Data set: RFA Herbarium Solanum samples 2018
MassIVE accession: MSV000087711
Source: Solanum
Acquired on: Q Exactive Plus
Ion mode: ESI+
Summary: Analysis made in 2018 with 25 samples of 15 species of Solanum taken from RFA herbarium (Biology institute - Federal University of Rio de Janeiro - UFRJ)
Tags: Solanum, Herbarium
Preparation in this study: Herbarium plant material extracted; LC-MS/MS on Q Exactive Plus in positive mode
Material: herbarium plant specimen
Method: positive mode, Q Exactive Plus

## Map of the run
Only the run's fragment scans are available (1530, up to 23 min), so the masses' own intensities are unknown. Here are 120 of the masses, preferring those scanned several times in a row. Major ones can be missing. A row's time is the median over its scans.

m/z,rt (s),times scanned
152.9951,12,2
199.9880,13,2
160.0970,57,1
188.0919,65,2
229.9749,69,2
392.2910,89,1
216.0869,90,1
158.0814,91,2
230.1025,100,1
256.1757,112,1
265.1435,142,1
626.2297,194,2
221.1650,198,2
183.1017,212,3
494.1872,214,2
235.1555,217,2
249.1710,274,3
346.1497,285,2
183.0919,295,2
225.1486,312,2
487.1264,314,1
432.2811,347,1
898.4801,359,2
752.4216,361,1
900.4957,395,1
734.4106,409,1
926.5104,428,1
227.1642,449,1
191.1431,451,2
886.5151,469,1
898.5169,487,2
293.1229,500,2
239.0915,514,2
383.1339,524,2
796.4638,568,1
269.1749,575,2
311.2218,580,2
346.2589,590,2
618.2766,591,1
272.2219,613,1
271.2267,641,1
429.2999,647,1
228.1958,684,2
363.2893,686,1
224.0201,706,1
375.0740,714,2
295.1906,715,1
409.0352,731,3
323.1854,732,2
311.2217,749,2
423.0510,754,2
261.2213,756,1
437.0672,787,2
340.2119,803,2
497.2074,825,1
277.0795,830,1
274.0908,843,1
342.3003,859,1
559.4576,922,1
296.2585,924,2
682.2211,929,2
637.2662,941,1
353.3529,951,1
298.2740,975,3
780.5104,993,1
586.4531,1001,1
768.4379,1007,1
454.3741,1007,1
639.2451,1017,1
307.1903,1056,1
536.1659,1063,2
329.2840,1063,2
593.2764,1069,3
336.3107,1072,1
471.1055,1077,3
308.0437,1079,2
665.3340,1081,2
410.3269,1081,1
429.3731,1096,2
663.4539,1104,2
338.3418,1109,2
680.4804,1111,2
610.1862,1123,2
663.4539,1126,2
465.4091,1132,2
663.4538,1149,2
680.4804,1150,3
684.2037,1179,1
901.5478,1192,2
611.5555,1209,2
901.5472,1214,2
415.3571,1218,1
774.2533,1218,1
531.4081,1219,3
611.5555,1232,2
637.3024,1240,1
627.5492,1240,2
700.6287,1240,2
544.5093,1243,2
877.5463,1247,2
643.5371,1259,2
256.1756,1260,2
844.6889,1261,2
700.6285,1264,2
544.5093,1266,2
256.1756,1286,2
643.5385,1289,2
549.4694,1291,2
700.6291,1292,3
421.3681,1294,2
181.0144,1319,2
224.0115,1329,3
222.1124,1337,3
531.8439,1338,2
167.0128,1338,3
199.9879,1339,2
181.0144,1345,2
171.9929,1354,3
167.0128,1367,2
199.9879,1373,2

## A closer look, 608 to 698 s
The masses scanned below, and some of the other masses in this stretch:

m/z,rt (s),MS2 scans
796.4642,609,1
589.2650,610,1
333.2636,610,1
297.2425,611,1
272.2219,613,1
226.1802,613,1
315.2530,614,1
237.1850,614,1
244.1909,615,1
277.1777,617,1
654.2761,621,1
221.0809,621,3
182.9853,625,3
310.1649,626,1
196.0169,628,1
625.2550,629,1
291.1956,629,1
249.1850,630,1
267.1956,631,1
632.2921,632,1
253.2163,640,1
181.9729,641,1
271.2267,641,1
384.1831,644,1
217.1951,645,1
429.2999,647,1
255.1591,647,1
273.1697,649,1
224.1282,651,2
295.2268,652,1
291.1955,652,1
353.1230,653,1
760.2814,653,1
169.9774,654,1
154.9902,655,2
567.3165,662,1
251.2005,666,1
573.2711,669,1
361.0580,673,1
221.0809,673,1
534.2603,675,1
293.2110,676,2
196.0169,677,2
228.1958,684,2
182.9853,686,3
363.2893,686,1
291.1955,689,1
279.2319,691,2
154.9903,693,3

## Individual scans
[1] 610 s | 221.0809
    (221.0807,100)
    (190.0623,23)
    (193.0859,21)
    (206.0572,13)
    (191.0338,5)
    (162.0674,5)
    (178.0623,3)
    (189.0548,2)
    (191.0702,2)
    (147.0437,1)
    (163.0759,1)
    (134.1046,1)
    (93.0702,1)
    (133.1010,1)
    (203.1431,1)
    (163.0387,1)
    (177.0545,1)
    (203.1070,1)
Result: Composition C12H13O4+; not identified further. Class: Cinnamic acids and derivatives.
Peaks:
  221.0807 precursor
  206.0572 C11H10O4+•
  193.0859 C11H13O3+ loss of CO
  191.0702 C11H11O3+ loss of CH2O
  191.0338 C10H7O4+ loss of C2H6
  190.0623 C11H10O3+•
  189.0548 C11H9O3+ loss of CH4O
  178.0623 C10H10O3+•
  163.0759 C10H11O2+ loss of C2H2O2
  162.0674 C10H10O2+•
  147.0437 C9H7O2+ loss of C3H6O2

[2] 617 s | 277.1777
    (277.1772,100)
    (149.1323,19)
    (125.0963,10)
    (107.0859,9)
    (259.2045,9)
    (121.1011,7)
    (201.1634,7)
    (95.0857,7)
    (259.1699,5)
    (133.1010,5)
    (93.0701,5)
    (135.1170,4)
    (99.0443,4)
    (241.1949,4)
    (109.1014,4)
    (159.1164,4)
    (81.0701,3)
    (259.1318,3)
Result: C15H26NaO3+; most likely C15H26O3 as [M+Na]+. No structure assigned. This ion alone may not settle the call.
Peaks:
  277.1772 precursor
  201.1634 C15H21+
  159.1164 C12H15+
  149.1323 C11H17+ loss of C4H9NaO3
  135.1170 C10H15+ loss of C5H11NaO3
  133.1010 C10H13+
  125.0963 C8H13O+ loss of C7H13NaO2
  121.1011 C9H13+ loss of C6H13NaO3
  109.1014 C8H13+ loss of C7H13NaO3
  107.0859 C8H11+ loss of C7H15NaO3
  99.0443 C5H7O2+ loss of C10H19NaO
  95.0857 C7H11+ loss of C8H15NaO3
  93.0701 C7H9+ loss of C8H17NaO3
  81.0701 C6H9+ loss of C9H17NaO3

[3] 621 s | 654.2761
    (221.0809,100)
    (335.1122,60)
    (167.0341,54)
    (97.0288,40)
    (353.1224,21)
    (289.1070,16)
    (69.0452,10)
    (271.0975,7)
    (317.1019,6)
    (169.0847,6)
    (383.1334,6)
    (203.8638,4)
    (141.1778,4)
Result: Fragments with one fitting formula: 97.0288 C5H5O2+, 69.0452 C3H5N2+. No confident formula. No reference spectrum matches.

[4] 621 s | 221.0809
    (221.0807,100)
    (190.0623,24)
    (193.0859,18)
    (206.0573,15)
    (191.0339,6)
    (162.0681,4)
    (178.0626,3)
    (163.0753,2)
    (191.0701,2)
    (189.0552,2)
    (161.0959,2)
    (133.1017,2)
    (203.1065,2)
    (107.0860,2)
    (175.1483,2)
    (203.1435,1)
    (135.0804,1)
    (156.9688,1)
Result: Composition C12H13O4+; not identified further. Class: Cinnamic acids and derivatives.
Peaks:
  221.0807 precursor
  206.0573 C11H10O4+•
  193.0859 C11H13O3+ loss of CO
  191.0701 C11H11O3+ loss of CH2O
  191.0339 C10H7O4+ loss of C2H6
  190.0623 C11H10O3+•
  189.0552 C11H9O3+ loss of CH4O
  178.0626 C10H10O3+•
  163.0753 C10H11O2+ loss of C2H2O2
  162.0681 C10H10O2+•
  135.0804 C9H11O+ loss of C3H2O3
  133.1017 C10H13+ loss of C2O4
  107.0860 C8H11+ loss of C4H2O4

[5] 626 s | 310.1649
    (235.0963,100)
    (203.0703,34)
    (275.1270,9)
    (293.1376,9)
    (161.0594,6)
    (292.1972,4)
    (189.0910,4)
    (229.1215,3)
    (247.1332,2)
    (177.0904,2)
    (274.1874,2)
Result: Tentatively 3-O-methyl-isosecotanapartholide, C=C1C(=O)OC(C2=C(C)C(OC)CC2=O)C1CCC(C)=O (C16H20O5, [M+NH4]+).
Chance of each structure for C16H20O5 [M+NH4]+:
  0.56 3-O-methyl-isosecotanapartholide, C=C1C(=O)OC(C2=C(C)C(OC)CC2=O)C1CCC(C)=O
  0.44 other
Peaks:
  293.1376 C16H21O5+ loss of NH3
  275.1270 C16H19O4+ loss of H2O + NH3
  235.0963 C13H15O4+ loss of C3H9NO
  161.0594 C10H9O2+ loss of C6H15NO3

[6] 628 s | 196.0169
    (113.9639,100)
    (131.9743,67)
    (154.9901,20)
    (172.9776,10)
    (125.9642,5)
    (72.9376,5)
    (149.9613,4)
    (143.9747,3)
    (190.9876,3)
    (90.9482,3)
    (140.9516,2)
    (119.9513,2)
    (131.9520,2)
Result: Reads as inorganic or metal-containing ion.

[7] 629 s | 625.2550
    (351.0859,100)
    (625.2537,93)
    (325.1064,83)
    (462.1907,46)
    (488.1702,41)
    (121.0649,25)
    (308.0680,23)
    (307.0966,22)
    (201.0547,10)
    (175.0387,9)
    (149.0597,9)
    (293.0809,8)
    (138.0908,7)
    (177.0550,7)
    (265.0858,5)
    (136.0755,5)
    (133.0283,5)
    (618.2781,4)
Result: Likely Grossamide or its isomer, COc1cc(C2Oc3c(OC)cc(C=CC(=O)NCCc4ccc(O)cc4)cc3C2C(=O)NCCc2ccc(O)cc2)ccc1O or a close isomer (C36H36N2O8, [M+H]+). Class: 2-arylbenzofuran flavonoids.
Chance of each structure for C36H36N2O8 [M+H]+:
  0.37 Grossamide or its isomer, COc1cc(C2Oc3c(OC)cc(C=CC(=O)NCCc4ccc(O)cc4)cc3C2C(=O)NCCc2ccc(O)cc2)ccc1O
  0.05 COc1cc(C=C(C(=O)NCCc2ccc(O)cc2)C(=Cc2ccc(O)c(OC)c2)C(=O)NCCc2ccc(O)cc2)ccc1O
  0.03 COc1cc(O)cc(C2Oc3c(OC)cc(C=CC(=O)NCCc4ccc(O)cc4)cc3C2C(=O)NCCc2ccc(O)cc2)c1
  0.55 other
Peaks:
  625.2537 precursor
  488.1702 C28H26NO7+ loss of C8H11NO
  462.1907 C27H28NO6+ loss of C9H9NO2
  351.0859 C20H15O6+
  325.1064 C19H17O5+
  308.0680 C18H12O5+•
  307.0966 C19H15O4+
  293.0809 C18H13O4+
  265.0858 C17H13O3+
  201.0547 C12H9O3+
  177.0550 C10H9O3+
  175.0387 C10H7O3+
  149.0597 C9H9O2+
  138.0908 C8H12NO+
  136.0755 C8H10NO+
  133.0283 C8H5O2+
  121.0649 C8H9O+

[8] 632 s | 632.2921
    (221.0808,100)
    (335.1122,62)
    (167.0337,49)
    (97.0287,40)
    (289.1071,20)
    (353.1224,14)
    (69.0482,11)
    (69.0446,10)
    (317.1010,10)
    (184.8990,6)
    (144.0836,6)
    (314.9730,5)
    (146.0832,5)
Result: Fragments with one fitting formula: 97.0287 C5H5O2+, 69.0446 C3H5N2+. No confident formula. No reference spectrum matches.

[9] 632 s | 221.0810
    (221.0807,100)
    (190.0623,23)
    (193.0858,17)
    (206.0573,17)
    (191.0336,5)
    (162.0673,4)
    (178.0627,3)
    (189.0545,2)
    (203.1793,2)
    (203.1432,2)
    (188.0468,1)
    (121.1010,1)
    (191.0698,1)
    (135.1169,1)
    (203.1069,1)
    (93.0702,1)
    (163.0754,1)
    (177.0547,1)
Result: Composition C12H13O4+; not identified further. Class: Cinnamic acids and derivatives.
Peaks:
  221.0807 precursor
  206.0573 C11H10O4+•
  193.0858 C11H13O3+ loss of CO
  191.0698 C11H11O3+ loss of CH2O
  191.0336 C10H7O4+ loss of C2H6
  190.0623 C11H10O3+•
  189.0545 C11H9O3+ loss of CH4O
  178.0627 C10H10O3+•
  163.0754 C10H11O2+ loss of C2H2O2
  162.0673 C10H10O2+•
  121.1010 C9H13+ loss of C3O4
  93.0702 C7H9+ loss of C5H4O4

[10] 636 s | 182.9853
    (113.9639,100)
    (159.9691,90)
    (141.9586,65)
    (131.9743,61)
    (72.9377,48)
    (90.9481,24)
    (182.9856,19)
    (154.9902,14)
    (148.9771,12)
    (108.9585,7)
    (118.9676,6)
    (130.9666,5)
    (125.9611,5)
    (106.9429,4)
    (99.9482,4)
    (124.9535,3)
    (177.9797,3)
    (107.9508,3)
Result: Reads as inorganic or metal-containing ion.

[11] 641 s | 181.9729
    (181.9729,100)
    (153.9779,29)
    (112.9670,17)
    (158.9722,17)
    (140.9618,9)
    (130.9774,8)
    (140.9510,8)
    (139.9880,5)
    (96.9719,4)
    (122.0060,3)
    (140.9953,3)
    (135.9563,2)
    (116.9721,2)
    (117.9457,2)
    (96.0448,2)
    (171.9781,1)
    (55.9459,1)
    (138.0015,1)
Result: Reads as inorganic or metal-containing ion.

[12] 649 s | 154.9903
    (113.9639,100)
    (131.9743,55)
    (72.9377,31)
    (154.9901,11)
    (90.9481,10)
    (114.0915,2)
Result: Reads as inorganic or metal-containing ion.

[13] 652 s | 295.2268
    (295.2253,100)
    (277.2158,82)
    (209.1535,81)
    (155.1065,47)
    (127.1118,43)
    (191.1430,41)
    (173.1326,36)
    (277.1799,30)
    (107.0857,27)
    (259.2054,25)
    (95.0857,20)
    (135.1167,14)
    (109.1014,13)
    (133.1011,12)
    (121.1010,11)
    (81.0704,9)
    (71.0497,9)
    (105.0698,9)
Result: Composition C18H31O3+; not identified further.
Peaks:
  295.2253 precursor
  277.2158 C18H29O2+ loss of H2O
  259.2054 C18H27O+ loss of 2 H2O
  209.1535 C13H21O2+ loss of C5H10O
  191.1430 C13H19O+ loss of C5H12O2
  155.1065 C9H15O2+ loss of C9H16O
  135.1167 C10H15+ loss of C8H16O3
  133.1011 C10H13+ loss of C8H18O3
  127.1118 C8H15O+ loss of C10H16O2
  121.1010 C9H13+ loss of C9H18O3
  109.1014 C8H13+ loss of C10H18O3
  107.0857 C8H11+ loss of C10H20O3
  105.0698 C8H9+ loss of C10H22O3
  95.0857 C7H11+
  81.0704 C6H9+
  71.0497 C4H7O+

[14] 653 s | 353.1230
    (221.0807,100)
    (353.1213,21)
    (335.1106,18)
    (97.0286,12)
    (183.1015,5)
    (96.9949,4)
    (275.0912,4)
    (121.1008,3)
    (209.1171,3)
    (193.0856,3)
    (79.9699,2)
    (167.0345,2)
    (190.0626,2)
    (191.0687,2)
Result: Composition C17H21O8+; not identified further. Class: Cinnamic acids and derivatives.
Peaks:
  353.1213 precursor
  275.0912 C15H15O5+ loss of C2H6O3
  221.0807 C12H13O4+ loss of C5H8O4
  183.1015 C10H15O3+ loss of C7H6O5
  97.0286 C5H5O2+

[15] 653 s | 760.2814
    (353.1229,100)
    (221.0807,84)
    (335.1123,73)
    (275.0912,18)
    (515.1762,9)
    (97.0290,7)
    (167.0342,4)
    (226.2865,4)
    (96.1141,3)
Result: Tentative composition C37H46NO16+.
Peaks:
  515.1762 C23H31O13+
  353.1229 C17H21O8+
  335.1123 C17H19O7+
  275.0912 C15H15O5+
  221.0807 C12H13O4+
  167.0342 C8H7O4+
  97.0290 C5H5O2+

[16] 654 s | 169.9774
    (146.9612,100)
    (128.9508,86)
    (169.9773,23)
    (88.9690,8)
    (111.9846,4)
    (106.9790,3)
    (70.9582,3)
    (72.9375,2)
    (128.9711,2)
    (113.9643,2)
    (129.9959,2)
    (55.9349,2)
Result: Reads as inorganic or metal-containing ion.

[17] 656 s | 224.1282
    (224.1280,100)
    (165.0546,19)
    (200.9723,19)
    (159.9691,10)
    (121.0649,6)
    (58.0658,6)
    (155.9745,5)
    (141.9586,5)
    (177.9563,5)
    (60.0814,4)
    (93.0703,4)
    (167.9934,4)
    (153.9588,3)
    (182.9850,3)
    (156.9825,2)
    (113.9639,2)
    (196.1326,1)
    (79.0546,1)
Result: Tentative composition C12H18NO3+.

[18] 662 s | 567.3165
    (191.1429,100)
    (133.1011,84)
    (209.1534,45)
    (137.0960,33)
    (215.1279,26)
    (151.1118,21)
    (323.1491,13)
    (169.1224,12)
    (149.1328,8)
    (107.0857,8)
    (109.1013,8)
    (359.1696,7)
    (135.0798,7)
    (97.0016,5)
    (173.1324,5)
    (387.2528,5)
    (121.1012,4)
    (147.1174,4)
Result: Tentative composition C30H47O10+.
Peaks:
  387.2528 C24H35O4+ loss of C6H12O6
  359.1696 C17H27O8+
  323.1491 C17H23O6+
  215.1279 C11H19O4+
  209.1534 C13H21O2+
  191.1429 C13H19O+
  173.1324 C13H17+
  169.1224 C10H17O2+
  151.1118 C10H15O+
  149.1328 C11H17+
  147.1174 C11H15+
  137.0960 C9H13O+
  135.0798 C9H11O+
  133.1011 C10H13+
  121.1012 C9H13+
  109.1013 C8H13+
  107.0857 C8H11+

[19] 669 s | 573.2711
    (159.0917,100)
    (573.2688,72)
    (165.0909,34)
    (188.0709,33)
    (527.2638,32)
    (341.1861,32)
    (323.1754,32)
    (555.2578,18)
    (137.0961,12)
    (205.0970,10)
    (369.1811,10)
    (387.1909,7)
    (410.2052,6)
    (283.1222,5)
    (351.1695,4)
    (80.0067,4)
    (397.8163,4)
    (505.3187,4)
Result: Tentative composition C32H37N4O6+.
Peaks:
  573.2688 precursor
  387.1909 C21H27N2O5+ loss of C11H10N2O
  369.1811 C21H25N2O4+
  351.1695 C21H23N2O3+
  341.1861 C20H25N2O3+
  323.1754 C20H23N2O2+
  283.1222 C20H15N2+
  205.0970 C11H13N2O2+
  188.0709 C11H10NO2+
  165.0909 C10H13O2+
  159.0917 C10H11N2+
  137.0961 C9H13O+

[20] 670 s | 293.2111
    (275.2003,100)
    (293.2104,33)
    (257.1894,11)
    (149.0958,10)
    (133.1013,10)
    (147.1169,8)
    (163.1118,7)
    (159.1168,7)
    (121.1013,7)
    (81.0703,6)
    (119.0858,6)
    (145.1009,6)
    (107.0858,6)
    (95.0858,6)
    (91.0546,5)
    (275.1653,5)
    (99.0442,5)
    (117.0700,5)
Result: Composition C18H29O3+; not identified further. Class: Fatty Acyls.
Peaks:
  293.2104 precursor
  275.2003 C18H27O2+ loss of H2O
  257.1894 C18H25O+ loss of 2 H2O
  163.1118 C11H15O+ loss of C7H14O2
  159.1168 C12H15+ loss of C6H14O3
  149.0958 C10H13O+ loss of C8H16O2
  147.1169 C11H15+ loss of C7H14O3
  145.1009 C11H13+ loss of C7H16O3
  133.1013 C10H13+ loss of C8H16O3
  121.1013 C9H13+ loss of C9H16O3
  119.0858 C9H11+ loss of C9H18O3
  117.0700 C9H9+ loss of C9H20O3
  107.0858 C8H11+ loss of C10H18O3
  99.0442 C5H7O2+ loss of C13H22O
  95.0858 C7H11+ loss of C11H18O3
  91.0546 C7H7+
  81.0703 C6H9+

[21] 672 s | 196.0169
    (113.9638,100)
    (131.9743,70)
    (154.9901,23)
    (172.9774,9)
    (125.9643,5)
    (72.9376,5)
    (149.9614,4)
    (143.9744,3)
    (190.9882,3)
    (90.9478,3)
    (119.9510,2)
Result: Reads as inorganic or metal-containing ion.

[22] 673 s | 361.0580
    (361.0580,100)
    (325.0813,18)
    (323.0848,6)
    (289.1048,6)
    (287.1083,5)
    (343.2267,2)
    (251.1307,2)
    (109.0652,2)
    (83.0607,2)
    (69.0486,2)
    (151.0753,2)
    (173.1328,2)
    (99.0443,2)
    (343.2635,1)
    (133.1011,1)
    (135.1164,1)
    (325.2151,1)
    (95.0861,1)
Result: Losses from the precursor: HCl to 325.0813. Fragments with one fitting formula: 133.1011 C10H13+, 109.0652 C7H9O+, 99.0443 C5H7O2+, 83.0607 C4H7N2+. No confident formula. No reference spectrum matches.

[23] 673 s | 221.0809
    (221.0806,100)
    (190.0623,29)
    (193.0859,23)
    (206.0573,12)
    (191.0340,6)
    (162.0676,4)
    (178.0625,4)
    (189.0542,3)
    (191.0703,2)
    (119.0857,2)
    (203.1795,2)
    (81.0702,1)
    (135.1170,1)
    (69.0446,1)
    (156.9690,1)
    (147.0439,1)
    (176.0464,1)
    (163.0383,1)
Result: Putatively 3,4,5-Trimethoxycinnamic acid (C12H14O5, [M+H-H2O]+): O(C)c1cc(C=CC(=O)O)cc(OC)c1OC. Compound class: Cinnamic acids and derivatives.
Peaks:
  221.0806 precursor
  206.0573 C11H10O4+•
  193.0859 C11H13O3+ loss of CO
  191.0703 C11H11O3+ loss of CH2O
  191.0340 C10H7O4+ loss of C2H6
  190.0623 C11H10O3+•
  189.0542 C11H9O3+ loss of CH4O
  178.0625 C10H10O3+•
  163.0383 C9H7O3+ caffeoyl acylium
  162.0676 C10H10O2+•
  147.0439 C9H7O2+ coumaroyl acylium

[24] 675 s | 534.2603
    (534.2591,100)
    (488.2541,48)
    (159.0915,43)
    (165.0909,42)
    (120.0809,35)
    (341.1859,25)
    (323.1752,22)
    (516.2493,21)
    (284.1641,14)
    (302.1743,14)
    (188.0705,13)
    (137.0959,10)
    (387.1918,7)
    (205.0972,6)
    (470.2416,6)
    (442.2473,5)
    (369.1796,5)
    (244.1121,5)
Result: C30H36N3O6+; most likely C30H35N3O6 as [M+H]+. No structure assigned. Class: Carboxylic acids and derivatives.
Peaks:
  534.2591 precursor
  516.2493 C30H34N3O5+ loss of H2O
  488.2541 C29H34N3O4+ loss of CH2O2
  470.2416 C26H34N2O6+•
  387.1918 C21H27N2O5+ loss of C9H9NO
  341.1859 C20H25N2O3+ loss of C10H11NO3
  323.1752 C20H23N2O2+
  302.1743 C18H24NO3+
  284.1641 C18H22NO2+
  244.1121 C18H14N+
  205.0972 C11H13N2O2+
  188.0705 C11H10NO2+
  165.0909 C10H13O2+
  159.0915 C10H11N2+
  137.0959 C9H13O+
  120.0809 C8H10N+

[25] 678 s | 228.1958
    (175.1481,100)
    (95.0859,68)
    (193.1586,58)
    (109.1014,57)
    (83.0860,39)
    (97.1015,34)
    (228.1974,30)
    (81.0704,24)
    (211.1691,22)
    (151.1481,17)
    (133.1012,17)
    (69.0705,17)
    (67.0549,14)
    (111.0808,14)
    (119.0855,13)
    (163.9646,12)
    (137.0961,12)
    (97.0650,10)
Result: Composition C13H26NO2+; not identified further. Class: Fatty Acyls.
Peaks:
  228.1974 precursor
  211.1691 C13H23O2+ loss of NH3
  193.1586 C13H21O+ loss of H2O + NH3
  175.1481 C13H19+ loss of 2 H2O + NH3
  151.1481 C11H19+ loss of C2H7NO2
  133.1012 C10H13+
  119.0855 C9H11+
  111.0808 C7H11O+ loss of C6H15NO
  109.1014 C8H13+ loss of C5H13NO2
  97.1015 C7H13+ loss of C6H13NO2
  97.0650 C6H9O+ loss of C7H17NO
  95.0859 C7H11+ loss of C6H15NO2
  83.0860 C6H11+ loss of C7H15NO2
  81.0704 C6H9+ loss of C7H17NO2
  69.0705 C5H9+ loss of C8H17NO2
  67.0549 C5H7+ loss of C8H19NO2

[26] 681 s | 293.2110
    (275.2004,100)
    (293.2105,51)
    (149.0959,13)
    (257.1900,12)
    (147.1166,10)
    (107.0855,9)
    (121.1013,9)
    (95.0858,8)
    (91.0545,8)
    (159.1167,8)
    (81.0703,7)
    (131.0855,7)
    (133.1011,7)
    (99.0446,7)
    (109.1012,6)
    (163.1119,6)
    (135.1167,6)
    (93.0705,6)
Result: Composition C18H29O3+; not identified further.
Peaks:
  293.2105 precursor
  275.2004 C18H27O2+ loss of H2O
  257.1900 C18H25O+ loss of 2 H2O
  163.1119 C11H15O+ loss of C7H14O2
  159.1167 C12H15+ loss of C6H14O3
  149.0959 C10H13O+ loss of C8H16O2
  147.1166 C11H15+ loss of C7H14O3
  135.1167 C10H15+ loss of C8H14O3
  133.1011 C10H13+ loss of C8H16O3
  131.0855 C10H11+ loss of C8H18O3
  121.1013 C9H13+ loss of C9H16O3
  109.1012 C8H13+ loss of C10H16O3
  107.0855 C8H11+ loss of C10H18O3
  99.0446 C5H7O2+ loss of C13H22O
  95.0858 C7H11+ loss of C11H18O3
  93.0705 C7H9+
  91.0545 C7H7+
  81.0703 C6H9+

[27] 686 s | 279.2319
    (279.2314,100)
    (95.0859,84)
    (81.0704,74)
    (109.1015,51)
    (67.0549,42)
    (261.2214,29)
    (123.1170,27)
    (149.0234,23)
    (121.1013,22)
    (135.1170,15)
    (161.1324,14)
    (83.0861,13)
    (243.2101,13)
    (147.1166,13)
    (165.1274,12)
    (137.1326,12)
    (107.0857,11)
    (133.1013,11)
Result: Composition C18H31O2+; not identified further. Class: Fatty Acyls.
Peaks:
  279.2314 precursor
  261.2214 C18H29O+ loss of H2O
  243.2101 C18H27+ loss of 2 H2O
  165.1274 C11H17O+ loss of C7H14O
  161.1324 C12H17+ loss of C6H14O2
  147.1166 C11H15+ loss of C7H16O2
  137.1326 C10H17+ loss of C8H14O2
  135.1170 C10H15+ loss of C8H16O2
  133.1013 C10H13+ loss of C8H18O2
  123.1170 C9H15+ loss of C9H16O2
  121.1013 C9H13+ loss of C9H18O2
  109.1015 C8H13+ loss of C10H18O2
  107.0857 C8H11+ loss of C10H20O2
  95.0859 C7H11+ loss of C11H20O2
  83.0861 C6H11+ loss of C12H20O2
  81.0704 C6H9+ loss of C12H22O2
  67.0549 C5H7+

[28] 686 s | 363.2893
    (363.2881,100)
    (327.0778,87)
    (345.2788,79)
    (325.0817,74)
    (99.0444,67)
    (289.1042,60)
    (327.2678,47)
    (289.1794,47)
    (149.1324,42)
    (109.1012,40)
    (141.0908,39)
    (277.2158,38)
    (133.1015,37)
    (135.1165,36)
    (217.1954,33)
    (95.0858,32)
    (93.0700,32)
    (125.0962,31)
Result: Tentative composition C23H39O3+.
Chance of each structure for C23H38O3 [M+H]+:
  0.20 CC1(C2CCC3C4CCC5CC(O)CCC5(C)C4CCC32C)OCCO1
  0.11 CC(=O)C1C(C)CC2C3CC(C)C4(O)CC(O)CCC4(C)C3CCC21C
  0.05 CCC1(O)CCC2(C)C(CCC3C2CCC2(C)C3CCC23OCCO3)C1
  0.64 other
Peaks:
  363.2881 precursor
  345.2788 C23H37O2+ loss of H2O
  327.2678 C23H35O+ loss of 2 H2O
  277.2158 C18H29O2+ loss of C5H10O
  217.1954 C16H25+ loss of C7H14O3
  149.1324 C11H17+
  141.0908 C8H13O2+
  135.1165 C10H15+
  133.1015 C10H13+
  125.0962 C8H13O+
  109.1012 C8H13+
  99.0444 C5H7O2+
  95.0858 C7H11+
  93.0700 C7H9+

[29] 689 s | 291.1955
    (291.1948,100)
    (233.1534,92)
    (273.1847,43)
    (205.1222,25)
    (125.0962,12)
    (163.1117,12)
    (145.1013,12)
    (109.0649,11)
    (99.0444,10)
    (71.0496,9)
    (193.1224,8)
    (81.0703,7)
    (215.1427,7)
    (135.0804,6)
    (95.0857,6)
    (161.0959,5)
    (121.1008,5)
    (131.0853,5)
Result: Composition C18H27O3+; not identified further.
Peaks:
  291.1948 precursor
  273.1847 C18H25O2+ loss of H2O
  233.1534 C15H21O2+ loss of C3H6O
  215.1427 C15H19O+ loss of C3H8O2
  205.1222 C13H17O2+ loss of C5H10O
  193.1224 C12H17O2+ loss of C6H10O
  163.1117 C11H15O+ loss of C7H12O2
  161.0959 C11H13O+ loss of C7H14O2
  145.1013 C11H13+ loss of C7H14O3
  135.0804 C9H11O+ loss of C9H16O2
  131.0853 C10H11+ loss of C8H16O3
  125.0962 C8H13O+ loss of C10H14O2
  121.1008 C9H13+ loss of C9H14O3
  109.0649 C7H9O+ loss of C11H18O2
  99.0444 C5H7O2+ loss of C13H20O
  95.0857 C7H11+ loss of C11H16O3
  81.0703 C6H9+
  71.0496 C4H7O+

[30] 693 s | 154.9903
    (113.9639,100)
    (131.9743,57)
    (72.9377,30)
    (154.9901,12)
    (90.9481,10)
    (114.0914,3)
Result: Reads as inorganic or metal-containing ion.

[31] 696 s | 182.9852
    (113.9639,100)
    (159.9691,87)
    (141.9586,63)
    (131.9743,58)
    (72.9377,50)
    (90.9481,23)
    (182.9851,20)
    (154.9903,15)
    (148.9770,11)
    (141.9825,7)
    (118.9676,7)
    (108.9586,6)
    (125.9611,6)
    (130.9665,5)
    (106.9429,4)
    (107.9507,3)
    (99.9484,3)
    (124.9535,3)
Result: Reads as inorganic or metal-containing ion.

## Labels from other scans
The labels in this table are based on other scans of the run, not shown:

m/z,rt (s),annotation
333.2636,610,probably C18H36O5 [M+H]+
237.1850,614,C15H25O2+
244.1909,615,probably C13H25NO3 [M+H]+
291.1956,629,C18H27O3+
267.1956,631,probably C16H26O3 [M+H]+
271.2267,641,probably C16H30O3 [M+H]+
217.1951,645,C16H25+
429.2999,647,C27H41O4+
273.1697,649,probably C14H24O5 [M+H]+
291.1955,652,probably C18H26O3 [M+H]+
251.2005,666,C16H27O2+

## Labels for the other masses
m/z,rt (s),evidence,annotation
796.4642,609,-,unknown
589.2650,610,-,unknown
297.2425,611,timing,probably [M+H-2H2O]+ of the molecule that gives 333.2636 (C18H36O5)
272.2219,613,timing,probably [M+NH4]+ of the molecule that gives 277.1777 (C15H26O3)
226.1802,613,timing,probably [M+H-H2O]+ of the molecule that gives 244.1909 (C13H25NO3)
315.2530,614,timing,probably [M+H-H2O]+ of the molecule that gives 333.2636 (C18H36O5)
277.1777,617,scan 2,probably C15H26O3 [M+Na]+
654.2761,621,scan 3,unknown
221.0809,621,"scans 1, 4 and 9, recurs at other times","C12H13O4+ (perhaps background, or a peak's tail)"
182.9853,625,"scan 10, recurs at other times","probably an inorganic or metal-containing ion (perhaps background, or a peak's tail)"
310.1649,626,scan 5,"tentatively 3-O-methyl-isosecotanapartholide, C16H20O5 [M+NH4]+"
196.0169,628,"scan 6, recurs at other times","probably an inorganic or metal-containing ion (perhaps background, or a peak's tail)"
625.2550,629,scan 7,"likely Grossamide or its isomer, C36H36N2O8 [M+H]+"
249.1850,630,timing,probably [M+H-H2O]+ of the molecule that gives 267.1956 (C16H26O3)
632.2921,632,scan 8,unknown
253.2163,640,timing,probably [M+H-H2O]+ of the molecule that gives 271.2267 (C16H30O3)
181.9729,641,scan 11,probably an inorganic or metal-containing ion
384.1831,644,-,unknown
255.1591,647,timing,probably [M+H-H2O]+ of the molecule that gives 273.1697 (C14H24O5)
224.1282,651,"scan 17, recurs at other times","tentatively C12H18NO3+ (perhaps background, or a peak's tail)"
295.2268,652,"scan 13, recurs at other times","C18H31O3+ (perhaps background, or a peak's tail)"
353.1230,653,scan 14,C17H21O8+
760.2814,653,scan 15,tentatively C37H46NO16+
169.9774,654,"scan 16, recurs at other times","probably an inorganic or metal-containing ion (perhaps background, or a peak's tail)"
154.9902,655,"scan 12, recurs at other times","probably an inorganic or metal-containing ion (perhaps background, or a peak's tail)"
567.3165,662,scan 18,tentatively C30H47O10+
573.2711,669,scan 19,tentatively C32H37N4O6+
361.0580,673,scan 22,unknown
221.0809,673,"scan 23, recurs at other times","putatively 3,4,5-Trimethoxycinnamic acid, C12H14O5 [M+H-H2O]+ (perhaps background, or a peak's tail)"
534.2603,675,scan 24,probably C30H35N3O6 [M+H]+
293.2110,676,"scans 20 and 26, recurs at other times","C18H29O3+ (perhaps background, or a peak's tail)"
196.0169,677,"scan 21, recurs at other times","probably an inorganic or metal-containing ion (perhaps background, or a peak's tail)"
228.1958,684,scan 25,C13H26NO2+
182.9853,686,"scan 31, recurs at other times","probably an inorganic or metal-containing ion (perhaps background, or a peak's tail)"
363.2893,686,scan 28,tentatively C23H39O3+
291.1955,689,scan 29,C18H27O3+
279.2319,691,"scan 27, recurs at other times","C18H31O2+ (perhaps background, or a peak's tail)"
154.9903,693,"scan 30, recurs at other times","probably an inorganic or metal-containing ion (perhaps background, or a peak's tail)"

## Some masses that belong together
- At 610 s, 3 masses probably come from one molecule, C18H36O5: 333.2636 [M+H]+, 315.2530 [M+H-H2O]+ and 297.2425 [M+H-2H2O]+.
- At 615 s, 2 masses probably come from one molecule, C13H25NO3: 244.1909 [M+H]+ and 226.1802 [M+H-H2O]+.
- At 617 s, 2 masses probably come from one molecule, C15H26O3: 277.1777 [M+Na]+ and 272.2219 [M+NH4]+.
- At 631 s, 2 masses probably come from one molecule, C16H26O3: 267.1956 [M+H]+ and 249.1850 [M+H-H2O]+.
- At 641 s, 2 masses probably come from one molecule, C16H30O3: 271.2267 [M+H]+ and 253.2163 [M+H-H2O]+.
- At 649 s, 2 masses probably come from one molecule, C14H24O5: 273.1697 [M+H]+ and 255.1591 [M+H-H2O]+.